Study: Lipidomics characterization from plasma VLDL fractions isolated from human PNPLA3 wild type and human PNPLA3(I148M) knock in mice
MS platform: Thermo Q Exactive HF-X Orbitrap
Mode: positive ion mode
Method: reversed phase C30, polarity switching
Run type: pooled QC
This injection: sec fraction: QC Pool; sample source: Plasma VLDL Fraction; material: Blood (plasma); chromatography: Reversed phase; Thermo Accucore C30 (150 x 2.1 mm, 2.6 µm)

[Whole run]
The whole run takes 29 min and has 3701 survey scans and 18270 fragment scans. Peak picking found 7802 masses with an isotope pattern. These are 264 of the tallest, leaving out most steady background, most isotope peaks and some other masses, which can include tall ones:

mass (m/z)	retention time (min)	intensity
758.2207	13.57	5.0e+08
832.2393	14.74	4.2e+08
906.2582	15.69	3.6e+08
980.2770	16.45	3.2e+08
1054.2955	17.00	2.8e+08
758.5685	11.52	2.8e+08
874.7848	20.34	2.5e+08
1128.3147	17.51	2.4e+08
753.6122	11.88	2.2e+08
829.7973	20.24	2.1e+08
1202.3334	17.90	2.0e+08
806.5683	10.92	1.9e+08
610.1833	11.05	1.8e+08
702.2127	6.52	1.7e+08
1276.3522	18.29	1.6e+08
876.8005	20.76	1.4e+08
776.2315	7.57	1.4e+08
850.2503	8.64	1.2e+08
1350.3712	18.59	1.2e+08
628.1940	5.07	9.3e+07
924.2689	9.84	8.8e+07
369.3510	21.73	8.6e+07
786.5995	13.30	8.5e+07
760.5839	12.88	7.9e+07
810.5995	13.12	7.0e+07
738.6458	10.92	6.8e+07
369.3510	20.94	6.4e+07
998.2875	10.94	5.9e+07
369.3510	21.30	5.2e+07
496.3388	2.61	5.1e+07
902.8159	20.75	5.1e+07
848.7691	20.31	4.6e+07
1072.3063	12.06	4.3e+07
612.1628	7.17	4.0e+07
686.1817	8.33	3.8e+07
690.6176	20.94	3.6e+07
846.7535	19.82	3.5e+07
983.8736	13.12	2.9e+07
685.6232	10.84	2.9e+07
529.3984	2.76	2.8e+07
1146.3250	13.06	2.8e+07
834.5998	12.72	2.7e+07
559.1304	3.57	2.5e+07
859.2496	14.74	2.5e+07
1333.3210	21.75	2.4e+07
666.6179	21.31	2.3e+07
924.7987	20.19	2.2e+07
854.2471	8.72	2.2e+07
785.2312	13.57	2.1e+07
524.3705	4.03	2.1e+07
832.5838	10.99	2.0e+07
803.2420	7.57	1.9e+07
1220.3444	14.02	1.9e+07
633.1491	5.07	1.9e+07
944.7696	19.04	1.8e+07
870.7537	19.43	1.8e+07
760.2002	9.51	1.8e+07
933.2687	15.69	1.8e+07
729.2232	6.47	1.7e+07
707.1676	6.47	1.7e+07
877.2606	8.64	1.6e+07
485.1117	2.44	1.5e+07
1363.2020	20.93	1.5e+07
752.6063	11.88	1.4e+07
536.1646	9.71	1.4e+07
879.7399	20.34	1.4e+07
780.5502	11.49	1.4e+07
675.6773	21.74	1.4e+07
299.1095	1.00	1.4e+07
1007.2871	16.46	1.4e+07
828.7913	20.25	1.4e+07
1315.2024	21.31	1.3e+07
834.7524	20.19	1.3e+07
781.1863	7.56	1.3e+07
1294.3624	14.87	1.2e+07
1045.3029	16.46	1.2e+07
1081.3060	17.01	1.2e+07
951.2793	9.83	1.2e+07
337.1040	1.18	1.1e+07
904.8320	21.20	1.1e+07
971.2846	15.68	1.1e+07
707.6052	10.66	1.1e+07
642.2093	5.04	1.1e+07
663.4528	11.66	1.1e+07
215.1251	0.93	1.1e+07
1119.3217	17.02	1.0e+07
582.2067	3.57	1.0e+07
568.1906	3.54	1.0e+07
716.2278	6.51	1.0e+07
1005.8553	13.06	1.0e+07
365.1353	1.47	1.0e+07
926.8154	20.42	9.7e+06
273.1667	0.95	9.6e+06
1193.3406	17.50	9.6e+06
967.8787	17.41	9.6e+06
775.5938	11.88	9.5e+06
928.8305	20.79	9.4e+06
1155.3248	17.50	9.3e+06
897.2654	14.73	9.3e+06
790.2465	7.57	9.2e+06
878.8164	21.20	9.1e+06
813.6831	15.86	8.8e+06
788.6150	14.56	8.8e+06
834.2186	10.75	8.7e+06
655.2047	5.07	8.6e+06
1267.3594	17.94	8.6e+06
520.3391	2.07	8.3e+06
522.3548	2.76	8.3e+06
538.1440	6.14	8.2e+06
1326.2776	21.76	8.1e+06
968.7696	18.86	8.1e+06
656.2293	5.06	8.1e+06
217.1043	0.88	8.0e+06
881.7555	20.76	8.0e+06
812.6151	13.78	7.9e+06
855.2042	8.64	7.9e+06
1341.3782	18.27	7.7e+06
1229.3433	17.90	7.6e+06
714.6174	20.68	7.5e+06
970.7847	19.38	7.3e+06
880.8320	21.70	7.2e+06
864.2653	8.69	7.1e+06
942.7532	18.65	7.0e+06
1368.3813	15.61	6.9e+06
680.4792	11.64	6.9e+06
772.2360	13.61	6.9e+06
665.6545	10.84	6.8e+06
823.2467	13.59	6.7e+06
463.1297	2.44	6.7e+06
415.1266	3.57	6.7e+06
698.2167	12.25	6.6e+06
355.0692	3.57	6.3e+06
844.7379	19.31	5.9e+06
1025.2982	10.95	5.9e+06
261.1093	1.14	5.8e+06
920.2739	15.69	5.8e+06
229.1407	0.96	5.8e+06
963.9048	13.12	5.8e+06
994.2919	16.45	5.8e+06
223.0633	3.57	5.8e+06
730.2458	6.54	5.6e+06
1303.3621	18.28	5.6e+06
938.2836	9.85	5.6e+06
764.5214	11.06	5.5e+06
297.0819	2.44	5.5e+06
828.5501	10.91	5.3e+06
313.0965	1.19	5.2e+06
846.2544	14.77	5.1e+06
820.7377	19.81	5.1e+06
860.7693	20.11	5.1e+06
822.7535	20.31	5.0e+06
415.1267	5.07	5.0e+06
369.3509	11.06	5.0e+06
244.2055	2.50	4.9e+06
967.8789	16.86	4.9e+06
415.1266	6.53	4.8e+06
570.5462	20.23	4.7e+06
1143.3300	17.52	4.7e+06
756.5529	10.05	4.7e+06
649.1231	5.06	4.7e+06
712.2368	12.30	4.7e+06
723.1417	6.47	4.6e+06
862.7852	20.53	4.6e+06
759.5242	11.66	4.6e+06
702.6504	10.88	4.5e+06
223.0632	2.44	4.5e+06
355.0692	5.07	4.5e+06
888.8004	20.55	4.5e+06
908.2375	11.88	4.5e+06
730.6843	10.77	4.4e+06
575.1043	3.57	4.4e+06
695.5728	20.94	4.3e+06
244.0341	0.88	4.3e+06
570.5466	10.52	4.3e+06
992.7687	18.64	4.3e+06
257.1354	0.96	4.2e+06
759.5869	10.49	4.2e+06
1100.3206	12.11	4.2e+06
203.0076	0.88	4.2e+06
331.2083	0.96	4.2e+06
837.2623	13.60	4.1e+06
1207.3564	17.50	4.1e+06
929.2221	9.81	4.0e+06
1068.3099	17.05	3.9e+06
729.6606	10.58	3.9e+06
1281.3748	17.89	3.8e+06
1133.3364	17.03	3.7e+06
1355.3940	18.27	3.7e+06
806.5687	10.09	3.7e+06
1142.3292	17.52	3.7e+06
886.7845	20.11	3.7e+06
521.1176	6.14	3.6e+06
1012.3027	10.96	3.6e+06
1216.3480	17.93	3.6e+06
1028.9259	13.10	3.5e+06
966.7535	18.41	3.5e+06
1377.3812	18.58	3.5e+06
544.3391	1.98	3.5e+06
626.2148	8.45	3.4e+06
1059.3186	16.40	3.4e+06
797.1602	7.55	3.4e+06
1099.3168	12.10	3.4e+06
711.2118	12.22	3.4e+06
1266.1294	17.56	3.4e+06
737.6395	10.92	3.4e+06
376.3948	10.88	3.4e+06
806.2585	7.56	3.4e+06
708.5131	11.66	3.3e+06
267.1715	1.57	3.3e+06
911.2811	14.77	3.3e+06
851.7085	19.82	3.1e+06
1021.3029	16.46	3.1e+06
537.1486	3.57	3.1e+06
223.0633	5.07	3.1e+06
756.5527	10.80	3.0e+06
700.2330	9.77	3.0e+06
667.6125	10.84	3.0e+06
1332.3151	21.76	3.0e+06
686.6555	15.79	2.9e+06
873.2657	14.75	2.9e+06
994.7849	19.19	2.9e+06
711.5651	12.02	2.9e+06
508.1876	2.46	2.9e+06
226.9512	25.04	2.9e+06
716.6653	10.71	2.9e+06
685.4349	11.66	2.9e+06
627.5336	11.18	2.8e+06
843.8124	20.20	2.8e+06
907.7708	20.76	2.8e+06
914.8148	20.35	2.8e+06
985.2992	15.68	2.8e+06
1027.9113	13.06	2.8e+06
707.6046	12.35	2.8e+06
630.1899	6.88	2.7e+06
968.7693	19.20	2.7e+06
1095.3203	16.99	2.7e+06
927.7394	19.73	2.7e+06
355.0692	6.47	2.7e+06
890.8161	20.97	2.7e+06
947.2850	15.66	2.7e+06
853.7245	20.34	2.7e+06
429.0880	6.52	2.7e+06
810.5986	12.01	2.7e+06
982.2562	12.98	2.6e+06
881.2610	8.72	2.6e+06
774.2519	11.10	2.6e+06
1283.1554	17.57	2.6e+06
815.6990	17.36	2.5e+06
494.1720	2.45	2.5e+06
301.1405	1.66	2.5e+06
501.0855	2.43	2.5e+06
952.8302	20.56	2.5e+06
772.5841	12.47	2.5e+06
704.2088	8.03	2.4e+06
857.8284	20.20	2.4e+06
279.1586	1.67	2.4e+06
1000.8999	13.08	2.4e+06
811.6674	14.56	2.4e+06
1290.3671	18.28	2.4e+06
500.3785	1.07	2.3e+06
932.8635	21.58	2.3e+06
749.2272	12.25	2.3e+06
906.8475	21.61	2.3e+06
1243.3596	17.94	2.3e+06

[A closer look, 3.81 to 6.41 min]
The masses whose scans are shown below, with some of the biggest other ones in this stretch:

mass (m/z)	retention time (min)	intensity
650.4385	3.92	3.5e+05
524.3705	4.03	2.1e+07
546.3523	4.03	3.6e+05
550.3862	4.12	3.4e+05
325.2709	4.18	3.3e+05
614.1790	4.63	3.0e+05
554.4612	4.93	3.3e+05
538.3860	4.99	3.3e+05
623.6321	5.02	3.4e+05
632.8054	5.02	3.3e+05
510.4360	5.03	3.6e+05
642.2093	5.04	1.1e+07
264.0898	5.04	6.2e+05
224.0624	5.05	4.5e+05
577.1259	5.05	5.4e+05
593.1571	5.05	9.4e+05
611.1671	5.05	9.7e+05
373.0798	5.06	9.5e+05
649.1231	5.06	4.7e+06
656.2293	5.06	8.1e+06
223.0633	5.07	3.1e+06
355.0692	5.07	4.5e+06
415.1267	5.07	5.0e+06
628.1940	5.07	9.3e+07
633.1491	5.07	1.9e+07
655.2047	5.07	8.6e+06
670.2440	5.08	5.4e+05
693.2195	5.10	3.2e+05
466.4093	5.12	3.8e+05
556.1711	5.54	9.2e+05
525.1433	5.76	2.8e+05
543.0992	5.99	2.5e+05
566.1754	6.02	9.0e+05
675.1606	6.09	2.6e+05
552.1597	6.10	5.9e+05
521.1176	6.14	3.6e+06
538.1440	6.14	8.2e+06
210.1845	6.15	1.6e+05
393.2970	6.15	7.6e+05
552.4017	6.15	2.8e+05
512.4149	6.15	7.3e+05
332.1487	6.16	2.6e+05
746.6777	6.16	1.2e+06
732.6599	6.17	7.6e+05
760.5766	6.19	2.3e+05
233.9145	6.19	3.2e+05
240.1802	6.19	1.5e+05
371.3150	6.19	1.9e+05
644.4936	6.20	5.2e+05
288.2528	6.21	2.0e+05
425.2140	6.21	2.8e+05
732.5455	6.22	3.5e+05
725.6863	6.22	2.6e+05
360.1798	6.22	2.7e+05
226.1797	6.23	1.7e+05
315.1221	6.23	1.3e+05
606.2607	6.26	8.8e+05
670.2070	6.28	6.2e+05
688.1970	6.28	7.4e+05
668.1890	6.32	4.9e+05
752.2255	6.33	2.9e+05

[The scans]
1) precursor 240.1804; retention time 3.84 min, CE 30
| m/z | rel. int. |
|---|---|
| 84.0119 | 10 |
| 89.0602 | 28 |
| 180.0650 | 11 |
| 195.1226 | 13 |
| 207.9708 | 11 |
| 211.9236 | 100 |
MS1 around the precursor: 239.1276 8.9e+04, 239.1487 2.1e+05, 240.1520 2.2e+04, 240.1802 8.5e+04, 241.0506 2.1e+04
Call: Unknown. The spectrum may be mixed.

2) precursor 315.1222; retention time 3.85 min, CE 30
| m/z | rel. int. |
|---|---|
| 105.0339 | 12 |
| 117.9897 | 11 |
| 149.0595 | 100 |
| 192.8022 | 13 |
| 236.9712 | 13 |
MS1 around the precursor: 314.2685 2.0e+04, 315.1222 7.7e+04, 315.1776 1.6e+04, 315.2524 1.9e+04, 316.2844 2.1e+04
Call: [M+H]+ of C18H18O5; best candidate, uncertain: Diethylene glycol dibenzoate, O=C(OCCOCCOC(=O)c1ccccc1)c1ccccc1.
Ranked candidates for C18H18O5 [M+H]+:
Diethylene glycol dibenzoate, O=C(OCCOCCOC(=O)c1ccccc1)c1ccccc1 54%
something else 46%
Annotated peaks:
105.0339: C7H5O+
149.0595: C9H9O2+

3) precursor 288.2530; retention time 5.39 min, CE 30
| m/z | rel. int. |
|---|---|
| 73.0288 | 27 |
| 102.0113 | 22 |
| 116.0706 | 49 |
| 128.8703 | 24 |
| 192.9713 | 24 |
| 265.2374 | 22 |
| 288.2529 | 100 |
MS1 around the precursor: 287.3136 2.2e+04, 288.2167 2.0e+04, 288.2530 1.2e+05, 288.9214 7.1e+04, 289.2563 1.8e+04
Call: The ion is C16H34NO3+.

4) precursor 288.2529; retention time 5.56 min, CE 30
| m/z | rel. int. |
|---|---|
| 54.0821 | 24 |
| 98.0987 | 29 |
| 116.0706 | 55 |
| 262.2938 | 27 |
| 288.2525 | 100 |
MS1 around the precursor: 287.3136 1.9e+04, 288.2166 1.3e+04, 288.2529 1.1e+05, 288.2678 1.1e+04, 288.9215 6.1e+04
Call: The ion is C16H34NO3+.

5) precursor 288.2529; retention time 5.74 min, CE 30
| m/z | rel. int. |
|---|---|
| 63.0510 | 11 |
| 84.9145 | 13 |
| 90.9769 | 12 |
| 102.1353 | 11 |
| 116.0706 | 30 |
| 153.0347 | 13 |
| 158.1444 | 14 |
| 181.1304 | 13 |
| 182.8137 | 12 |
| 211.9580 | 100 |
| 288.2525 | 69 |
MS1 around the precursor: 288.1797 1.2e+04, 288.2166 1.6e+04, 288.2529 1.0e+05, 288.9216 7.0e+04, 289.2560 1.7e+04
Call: Ion formula probably C16H34NO3+. Some main peaks are unassigned, so the spectrum may be mixed.

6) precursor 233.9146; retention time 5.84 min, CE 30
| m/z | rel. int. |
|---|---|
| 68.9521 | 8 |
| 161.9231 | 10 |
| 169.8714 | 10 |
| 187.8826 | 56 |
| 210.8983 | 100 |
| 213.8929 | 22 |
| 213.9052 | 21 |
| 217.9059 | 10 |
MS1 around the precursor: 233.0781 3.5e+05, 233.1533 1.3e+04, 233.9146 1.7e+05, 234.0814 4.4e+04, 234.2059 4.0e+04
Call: Reads as inorganic or metal-containing ion.

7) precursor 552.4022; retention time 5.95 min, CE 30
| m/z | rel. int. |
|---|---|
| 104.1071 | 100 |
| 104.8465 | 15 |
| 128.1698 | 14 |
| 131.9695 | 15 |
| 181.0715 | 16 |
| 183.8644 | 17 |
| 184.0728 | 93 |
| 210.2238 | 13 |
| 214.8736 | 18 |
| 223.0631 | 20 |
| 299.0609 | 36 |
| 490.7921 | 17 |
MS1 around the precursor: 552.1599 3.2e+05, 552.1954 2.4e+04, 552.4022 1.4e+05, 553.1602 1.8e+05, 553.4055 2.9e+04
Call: Tentatively the lipid LPC 20:0 (C28H58NO7P, [M+H]+). The spectrum may be mixed.
Annotated peaks:
104.1071: C5H14NO+
184.0728: C5H15NO4P+

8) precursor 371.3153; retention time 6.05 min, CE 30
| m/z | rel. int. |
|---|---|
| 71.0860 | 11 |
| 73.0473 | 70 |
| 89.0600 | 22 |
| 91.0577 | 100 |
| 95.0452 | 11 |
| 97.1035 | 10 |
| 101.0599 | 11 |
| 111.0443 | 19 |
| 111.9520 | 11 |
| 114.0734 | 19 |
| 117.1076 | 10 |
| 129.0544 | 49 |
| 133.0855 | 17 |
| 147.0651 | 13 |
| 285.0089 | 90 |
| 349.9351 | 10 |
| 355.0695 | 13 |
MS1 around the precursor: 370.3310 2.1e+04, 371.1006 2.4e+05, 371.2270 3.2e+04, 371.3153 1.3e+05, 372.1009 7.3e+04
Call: Ion formula probably C22H43O4+. This spectrum alone may not be enough to confirm it. Some main peaks are unassigned, so the spectrum may be mixed. The spectrum may be mixed.

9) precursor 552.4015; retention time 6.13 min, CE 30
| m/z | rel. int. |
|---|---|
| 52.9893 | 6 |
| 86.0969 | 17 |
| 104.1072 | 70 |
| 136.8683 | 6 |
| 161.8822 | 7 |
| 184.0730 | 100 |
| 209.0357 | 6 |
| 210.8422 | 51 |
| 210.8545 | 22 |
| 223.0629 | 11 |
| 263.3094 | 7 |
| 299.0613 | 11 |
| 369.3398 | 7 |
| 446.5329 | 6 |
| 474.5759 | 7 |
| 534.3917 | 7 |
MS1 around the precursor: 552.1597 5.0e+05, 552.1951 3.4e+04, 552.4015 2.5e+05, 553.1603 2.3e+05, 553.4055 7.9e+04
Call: Likely formula C28H58NO7P ([M+H]+, ion C28H59NO7P+). Class: Glycerophospholipids. The spectrum may be mixed.
Annotated peaks:
86.0969: C5H12N+
104.1072: C5H14NO+
184.0730: C5H15NO4P+
209.0357: C10H10O3P+
534.3917: C28H57NO6P+ (loss of H2O)

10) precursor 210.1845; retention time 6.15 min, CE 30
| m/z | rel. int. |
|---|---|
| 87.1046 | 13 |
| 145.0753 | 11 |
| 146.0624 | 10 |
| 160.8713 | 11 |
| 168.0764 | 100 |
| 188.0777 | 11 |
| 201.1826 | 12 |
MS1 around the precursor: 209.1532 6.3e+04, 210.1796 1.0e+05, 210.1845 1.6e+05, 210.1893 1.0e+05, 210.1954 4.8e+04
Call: The ion is C13H24NO+. Possibly formed in the source. Some main peaks are unassigned, so the spectrum may be mixed. The spectrum may be mixed.

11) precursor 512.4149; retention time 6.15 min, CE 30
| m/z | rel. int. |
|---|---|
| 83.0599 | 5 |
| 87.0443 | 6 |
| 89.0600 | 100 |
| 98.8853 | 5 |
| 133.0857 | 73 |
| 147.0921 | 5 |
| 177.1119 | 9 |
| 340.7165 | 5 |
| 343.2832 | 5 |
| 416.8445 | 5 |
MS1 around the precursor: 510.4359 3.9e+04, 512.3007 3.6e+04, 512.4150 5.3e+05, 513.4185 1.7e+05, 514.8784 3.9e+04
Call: Tentatively Dodecylheptaglycol, CCCCCCCCCCCCOCCOCCOCCOCCOCCOCCOCCO or a related isomer (C26H54O8, [M+NH4]+).
Ranked candidates for C26H54O8 [M+NH4]+:
Dodecylheptaglycol, CCCCCCCCCCCCOCCOCCOCCOCCOCCOCCOCCO 34%
something else 66%
Annotated peaks:
87.0443: C4H7O2+
89.0600: C4H9O2+
133.0857: C6H13O3+
177.1119: C8H17O4+

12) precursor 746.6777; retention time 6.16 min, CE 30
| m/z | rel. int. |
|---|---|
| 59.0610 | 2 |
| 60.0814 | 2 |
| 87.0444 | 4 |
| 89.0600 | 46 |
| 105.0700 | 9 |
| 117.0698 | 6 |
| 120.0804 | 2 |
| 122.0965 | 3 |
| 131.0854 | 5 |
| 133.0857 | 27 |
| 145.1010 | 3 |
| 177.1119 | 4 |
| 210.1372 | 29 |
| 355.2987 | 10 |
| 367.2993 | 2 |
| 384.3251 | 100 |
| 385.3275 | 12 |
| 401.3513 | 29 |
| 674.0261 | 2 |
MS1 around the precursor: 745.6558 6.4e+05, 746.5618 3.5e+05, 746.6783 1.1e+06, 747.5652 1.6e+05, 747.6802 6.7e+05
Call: Fragments with one fitting formula: 133.0857 C6H13O3+, 117.0698 C9H9+, 105.0700 C8H9+, 89.0600 C4H9O2+. Commonly read as 133.0857 (polyethylene glycol unit), 89.0600 (polyethylene glycol unit), though other structures fit.

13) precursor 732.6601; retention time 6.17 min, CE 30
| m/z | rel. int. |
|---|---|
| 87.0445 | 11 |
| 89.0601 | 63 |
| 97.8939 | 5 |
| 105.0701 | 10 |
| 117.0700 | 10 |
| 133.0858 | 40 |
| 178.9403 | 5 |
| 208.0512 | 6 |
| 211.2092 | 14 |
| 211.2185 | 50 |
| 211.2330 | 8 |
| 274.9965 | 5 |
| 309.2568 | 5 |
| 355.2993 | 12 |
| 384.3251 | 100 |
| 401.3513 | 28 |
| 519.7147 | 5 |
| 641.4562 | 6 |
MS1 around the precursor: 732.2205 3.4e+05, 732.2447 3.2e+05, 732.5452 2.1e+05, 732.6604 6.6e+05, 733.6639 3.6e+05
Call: Fragments with one fitting formula: 133.0858 C6H13O3+, 117.0700 C9H9+, 105.0701 C8H9+, 89.0601 C4H9O2+, 87.0445 C4H7O2+. Commonly read as 133.0858 (polyethylene glycol unit), 89.0601 (polyethylene glycol unit), though other structures fit. The spectrum may be mixed.

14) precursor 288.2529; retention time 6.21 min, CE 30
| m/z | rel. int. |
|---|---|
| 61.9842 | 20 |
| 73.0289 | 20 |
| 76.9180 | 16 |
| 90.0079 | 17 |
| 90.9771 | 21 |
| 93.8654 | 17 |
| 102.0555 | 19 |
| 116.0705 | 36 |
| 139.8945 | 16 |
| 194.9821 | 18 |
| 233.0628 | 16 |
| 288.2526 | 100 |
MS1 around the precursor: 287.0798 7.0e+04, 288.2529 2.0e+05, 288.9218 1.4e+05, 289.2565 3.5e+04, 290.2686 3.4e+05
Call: Ion formula probably C16H34NO3+.

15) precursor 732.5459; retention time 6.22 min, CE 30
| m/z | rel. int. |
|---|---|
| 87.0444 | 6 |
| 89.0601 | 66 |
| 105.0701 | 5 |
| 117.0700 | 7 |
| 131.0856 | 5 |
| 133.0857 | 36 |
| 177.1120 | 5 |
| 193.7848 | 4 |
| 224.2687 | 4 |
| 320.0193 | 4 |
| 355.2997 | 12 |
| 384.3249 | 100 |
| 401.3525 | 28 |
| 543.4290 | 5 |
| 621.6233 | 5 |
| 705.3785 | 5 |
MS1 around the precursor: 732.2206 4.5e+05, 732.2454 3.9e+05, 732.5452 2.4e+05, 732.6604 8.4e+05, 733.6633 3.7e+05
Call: Tentatively PPG (12), CC(O)COC(C)COC(C)COC(C)COC(C)COC(C)COC(C)COC(C)COC(C)COC(C)COC(C)COC(C)CO or a related isomer (C36H74O13, [M+NH4]+). This spectrum alone may not be enough to confirm it. The spectrum may be mixed.
Ranked candidates for C36H74O13 [M+NH4]+:
PPG (12), CC(O)COC(C)COC(C)COC(C)COC(C)COC(C)COC(C)COC(C)COC(C)COC(C)COC(C)COC(C)CO 33%
something else 67%
Annotated peaks:
87.0444: C4H7O2+
89.0601: C4H9O2+
105.0701: C8H9+
117.0700: C9H9+
131.0856: C10H11+
133.0857: C6H13O3+
177.1120: C8H17O4+
355.2997: C25H39O+

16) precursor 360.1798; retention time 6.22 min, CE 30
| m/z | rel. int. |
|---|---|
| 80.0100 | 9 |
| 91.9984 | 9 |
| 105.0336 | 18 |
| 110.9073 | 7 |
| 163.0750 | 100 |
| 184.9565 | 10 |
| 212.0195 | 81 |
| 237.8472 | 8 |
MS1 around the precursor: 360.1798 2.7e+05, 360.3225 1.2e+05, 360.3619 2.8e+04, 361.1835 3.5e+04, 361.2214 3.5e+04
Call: Ion formula probably C20H26NO5+.
Ranked candidates for C20H22O5 [M+NH4]+:
Di(propylene glycol) dibenzoate, CC(COCC(C)OC(=O)c1ccccc1)OC(=O)c1ccccc1 22%
something else 78%
Annotated peaks:
91.9984: CH2NO4+
105.0336: C7H5O+
163.0750: C10H11O2+

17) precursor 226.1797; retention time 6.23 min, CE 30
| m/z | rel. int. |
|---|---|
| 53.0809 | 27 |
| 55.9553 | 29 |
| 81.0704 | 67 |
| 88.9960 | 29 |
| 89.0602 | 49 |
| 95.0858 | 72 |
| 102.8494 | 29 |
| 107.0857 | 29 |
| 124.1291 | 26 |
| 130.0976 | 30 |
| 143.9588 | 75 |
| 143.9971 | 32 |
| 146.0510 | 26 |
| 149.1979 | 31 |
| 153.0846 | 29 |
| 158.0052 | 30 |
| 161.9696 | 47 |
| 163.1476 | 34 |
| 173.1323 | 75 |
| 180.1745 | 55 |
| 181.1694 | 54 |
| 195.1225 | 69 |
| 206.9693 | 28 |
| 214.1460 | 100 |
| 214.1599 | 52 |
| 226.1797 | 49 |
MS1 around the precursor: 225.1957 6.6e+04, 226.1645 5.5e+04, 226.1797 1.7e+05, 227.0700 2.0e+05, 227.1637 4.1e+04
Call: Ion formula probably C13H24NO2+. Some main peaks are unassigned, so the spectrum may be mixed.

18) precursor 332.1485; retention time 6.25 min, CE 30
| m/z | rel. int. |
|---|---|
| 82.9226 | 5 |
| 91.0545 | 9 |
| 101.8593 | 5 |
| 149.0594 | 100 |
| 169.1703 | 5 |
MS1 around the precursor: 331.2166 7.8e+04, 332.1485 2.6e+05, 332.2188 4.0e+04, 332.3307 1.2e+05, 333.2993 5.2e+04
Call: Ion formula probably C18H22NO5+.
Annotated peaks:
91.0545: C7H7+
149.0594: C9H9O2+

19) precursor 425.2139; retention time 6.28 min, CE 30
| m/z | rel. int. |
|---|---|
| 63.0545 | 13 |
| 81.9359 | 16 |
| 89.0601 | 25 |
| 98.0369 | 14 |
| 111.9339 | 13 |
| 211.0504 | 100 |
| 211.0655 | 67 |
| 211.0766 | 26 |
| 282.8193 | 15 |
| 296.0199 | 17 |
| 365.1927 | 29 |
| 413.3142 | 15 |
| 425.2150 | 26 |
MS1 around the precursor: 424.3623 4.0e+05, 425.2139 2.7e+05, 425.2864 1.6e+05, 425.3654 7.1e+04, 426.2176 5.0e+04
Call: Precursor loses C2H4O2 to 365.1927. Fragments with one fitting formula: 89.0601 C4H9O2+. Commonly read as 89.0601 (polyethylene glycol unit), though other structures fit.

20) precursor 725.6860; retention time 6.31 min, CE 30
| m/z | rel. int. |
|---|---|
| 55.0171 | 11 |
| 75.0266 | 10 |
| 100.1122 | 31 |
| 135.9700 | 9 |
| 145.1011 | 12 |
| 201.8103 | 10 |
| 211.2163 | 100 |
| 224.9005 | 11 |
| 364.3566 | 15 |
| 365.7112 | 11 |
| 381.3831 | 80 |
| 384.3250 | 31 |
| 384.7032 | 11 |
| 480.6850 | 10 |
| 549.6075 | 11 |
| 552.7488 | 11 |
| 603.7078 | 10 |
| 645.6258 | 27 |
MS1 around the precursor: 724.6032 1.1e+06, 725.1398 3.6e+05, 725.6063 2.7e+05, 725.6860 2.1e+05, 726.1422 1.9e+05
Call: Fragments with one fitting formula: 145.1011 C11H13+, 100.1122 C6H14N+. The spectrum may be mixed.

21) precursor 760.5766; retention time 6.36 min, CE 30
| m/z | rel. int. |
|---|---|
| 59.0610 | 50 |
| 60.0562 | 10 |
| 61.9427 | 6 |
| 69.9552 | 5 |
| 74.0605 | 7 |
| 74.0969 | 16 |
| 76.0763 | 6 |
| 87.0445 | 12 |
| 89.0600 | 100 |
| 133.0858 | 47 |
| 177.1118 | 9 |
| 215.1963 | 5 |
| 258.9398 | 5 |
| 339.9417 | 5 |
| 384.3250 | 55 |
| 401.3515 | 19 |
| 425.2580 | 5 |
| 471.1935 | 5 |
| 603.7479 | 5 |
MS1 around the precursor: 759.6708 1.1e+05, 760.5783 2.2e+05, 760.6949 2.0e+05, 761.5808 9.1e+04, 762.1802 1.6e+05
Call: Ion formula probably C38H82NO13+.
Ranked candidates for C38H78O13 [M+NH4]+:
CCCCCCCCCCCCCCOCCOCCOCCOCCOCCOCCOCCOCCOCCOCCOCCOCCO 12%
something else 88%
Annotated peaks:
87.0445: C4H7O2+
89.0600: C4H9O2+
133.0858: C6H13O3+
177.1118: C8H17O4+

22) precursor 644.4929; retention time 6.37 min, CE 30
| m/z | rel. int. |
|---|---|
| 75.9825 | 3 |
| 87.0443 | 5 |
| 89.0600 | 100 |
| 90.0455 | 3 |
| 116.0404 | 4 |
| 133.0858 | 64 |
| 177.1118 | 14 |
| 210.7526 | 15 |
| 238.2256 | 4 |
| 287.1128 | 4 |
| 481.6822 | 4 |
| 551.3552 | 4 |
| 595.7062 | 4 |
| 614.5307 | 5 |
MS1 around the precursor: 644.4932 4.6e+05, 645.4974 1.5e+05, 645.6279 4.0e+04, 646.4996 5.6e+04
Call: Likely formula C32H66O11 ([M+NH4]+, ion C32H70NO11+).
Ranked candidates for C32H66O11 [M+NH4]+:
CCCCCCCCCCCCOCCOCCOCCOCCOCCOCCOCCOCCOCCOCCO 20%
CC(C)CC(C)CC(CC(C)C)OCCOCCOCCOCCOCCOCCOCCOCCOCCOCCO 6%
CCCCCCCCCCC(C)OCCOCCOCCOCCOCCOCCOCCOCCOCCOCCO (in silico) 4%
something else 70%
Annotated peaks:
87.0443: C4H7O2+
89.0600: C4H9O2+
133.0858: C6H13O3+
177.1118: C8H17O4+
287.1128: C13H19O7+

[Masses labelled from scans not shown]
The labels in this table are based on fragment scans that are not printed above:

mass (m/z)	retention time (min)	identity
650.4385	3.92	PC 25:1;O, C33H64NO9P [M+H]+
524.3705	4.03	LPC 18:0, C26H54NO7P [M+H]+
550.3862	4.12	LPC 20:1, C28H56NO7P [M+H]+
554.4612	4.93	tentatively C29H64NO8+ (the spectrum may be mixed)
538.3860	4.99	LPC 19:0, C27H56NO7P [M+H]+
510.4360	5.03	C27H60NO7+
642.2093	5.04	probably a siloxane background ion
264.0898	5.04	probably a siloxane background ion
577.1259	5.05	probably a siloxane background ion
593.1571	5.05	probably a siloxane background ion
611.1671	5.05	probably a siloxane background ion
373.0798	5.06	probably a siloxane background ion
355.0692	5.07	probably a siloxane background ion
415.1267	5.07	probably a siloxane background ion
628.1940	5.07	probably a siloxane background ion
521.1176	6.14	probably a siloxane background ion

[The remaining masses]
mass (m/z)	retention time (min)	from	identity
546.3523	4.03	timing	probably [M+Na]+ of the molecule that gives 524.3705 (LPC 18:0)
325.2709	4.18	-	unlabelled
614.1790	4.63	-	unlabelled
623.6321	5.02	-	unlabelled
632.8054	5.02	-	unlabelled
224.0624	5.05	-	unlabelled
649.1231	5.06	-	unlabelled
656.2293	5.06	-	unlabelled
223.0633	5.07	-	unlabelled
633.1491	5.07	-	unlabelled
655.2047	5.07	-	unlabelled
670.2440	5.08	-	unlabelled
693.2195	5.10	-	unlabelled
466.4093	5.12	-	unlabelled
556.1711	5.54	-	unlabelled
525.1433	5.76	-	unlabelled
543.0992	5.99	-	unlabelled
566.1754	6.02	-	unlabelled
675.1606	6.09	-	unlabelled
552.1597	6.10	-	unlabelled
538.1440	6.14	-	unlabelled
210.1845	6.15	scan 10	probably C13H24NO+ (the spectrum may be mixed)
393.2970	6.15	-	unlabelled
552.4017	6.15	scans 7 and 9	tentatively LPC 20:0, C28H58NO7P [M+H]+ (the spectrum may be mixed)
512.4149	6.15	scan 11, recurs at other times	tentatively Dodecylheptaglycol or an isomer, C26H54O8 [M+NH4]+, usually a lab contaminant (perhaps background, or a peak's tail)
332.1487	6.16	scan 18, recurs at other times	tentatively C18H22NO5+ (perhaps background, or a peak's tail)
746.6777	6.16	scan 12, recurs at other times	unlabelled (perhaps background, or a peak's tail)
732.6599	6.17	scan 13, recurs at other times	unlabelled (perhaps background, or a peak's tail)
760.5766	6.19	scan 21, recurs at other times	tentatively C38H82NO13+ (perhaps background, or a peak's tail)
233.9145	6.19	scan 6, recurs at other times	probably an inorganic or metal-containing ion (perhaps background, or a peak's tail)
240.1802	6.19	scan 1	unlabelled
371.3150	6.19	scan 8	tentatively C22H43O4+ (the spectrum may be mixed)
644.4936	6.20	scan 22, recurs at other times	probably C32H66O11 [M+NH4]+ (perhaps background, or a peak's tail)
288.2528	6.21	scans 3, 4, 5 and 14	probably C16H34NO3+
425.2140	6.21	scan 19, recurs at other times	unlabelled (perhaps background, or a peak's tail)
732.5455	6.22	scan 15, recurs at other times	tentatively PPG (12) or an isomer, C36H74O13 [M+NH4]+ (the spectrum may be mixed), usually a lab contaminant (perhaps background, or a peak's tail)
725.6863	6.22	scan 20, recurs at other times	unlabelled (perhaps background, or a peak's tail)
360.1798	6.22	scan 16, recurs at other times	tentatively C20H26NO5+ (perhaps background, or a peak's tail)
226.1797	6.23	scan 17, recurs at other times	tentatively C13H24NO2+ (the spectrum may be mixed) (perhaps background, or a peak's tail)
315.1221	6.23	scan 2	tentatively Diethylene glycol dibenzoate, C18H18O5 [M+H]+, usually a lab contaminant
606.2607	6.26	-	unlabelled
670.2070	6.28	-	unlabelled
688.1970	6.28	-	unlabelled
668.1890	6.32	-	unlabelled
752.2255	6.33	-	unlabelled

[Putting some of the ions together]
- At 4.03 min, 2 masses probably come from one molecule, LPC 18:0 (C26H54NO7P): 524.3705 [M+H]+ and 546.3523 [M+Na]+.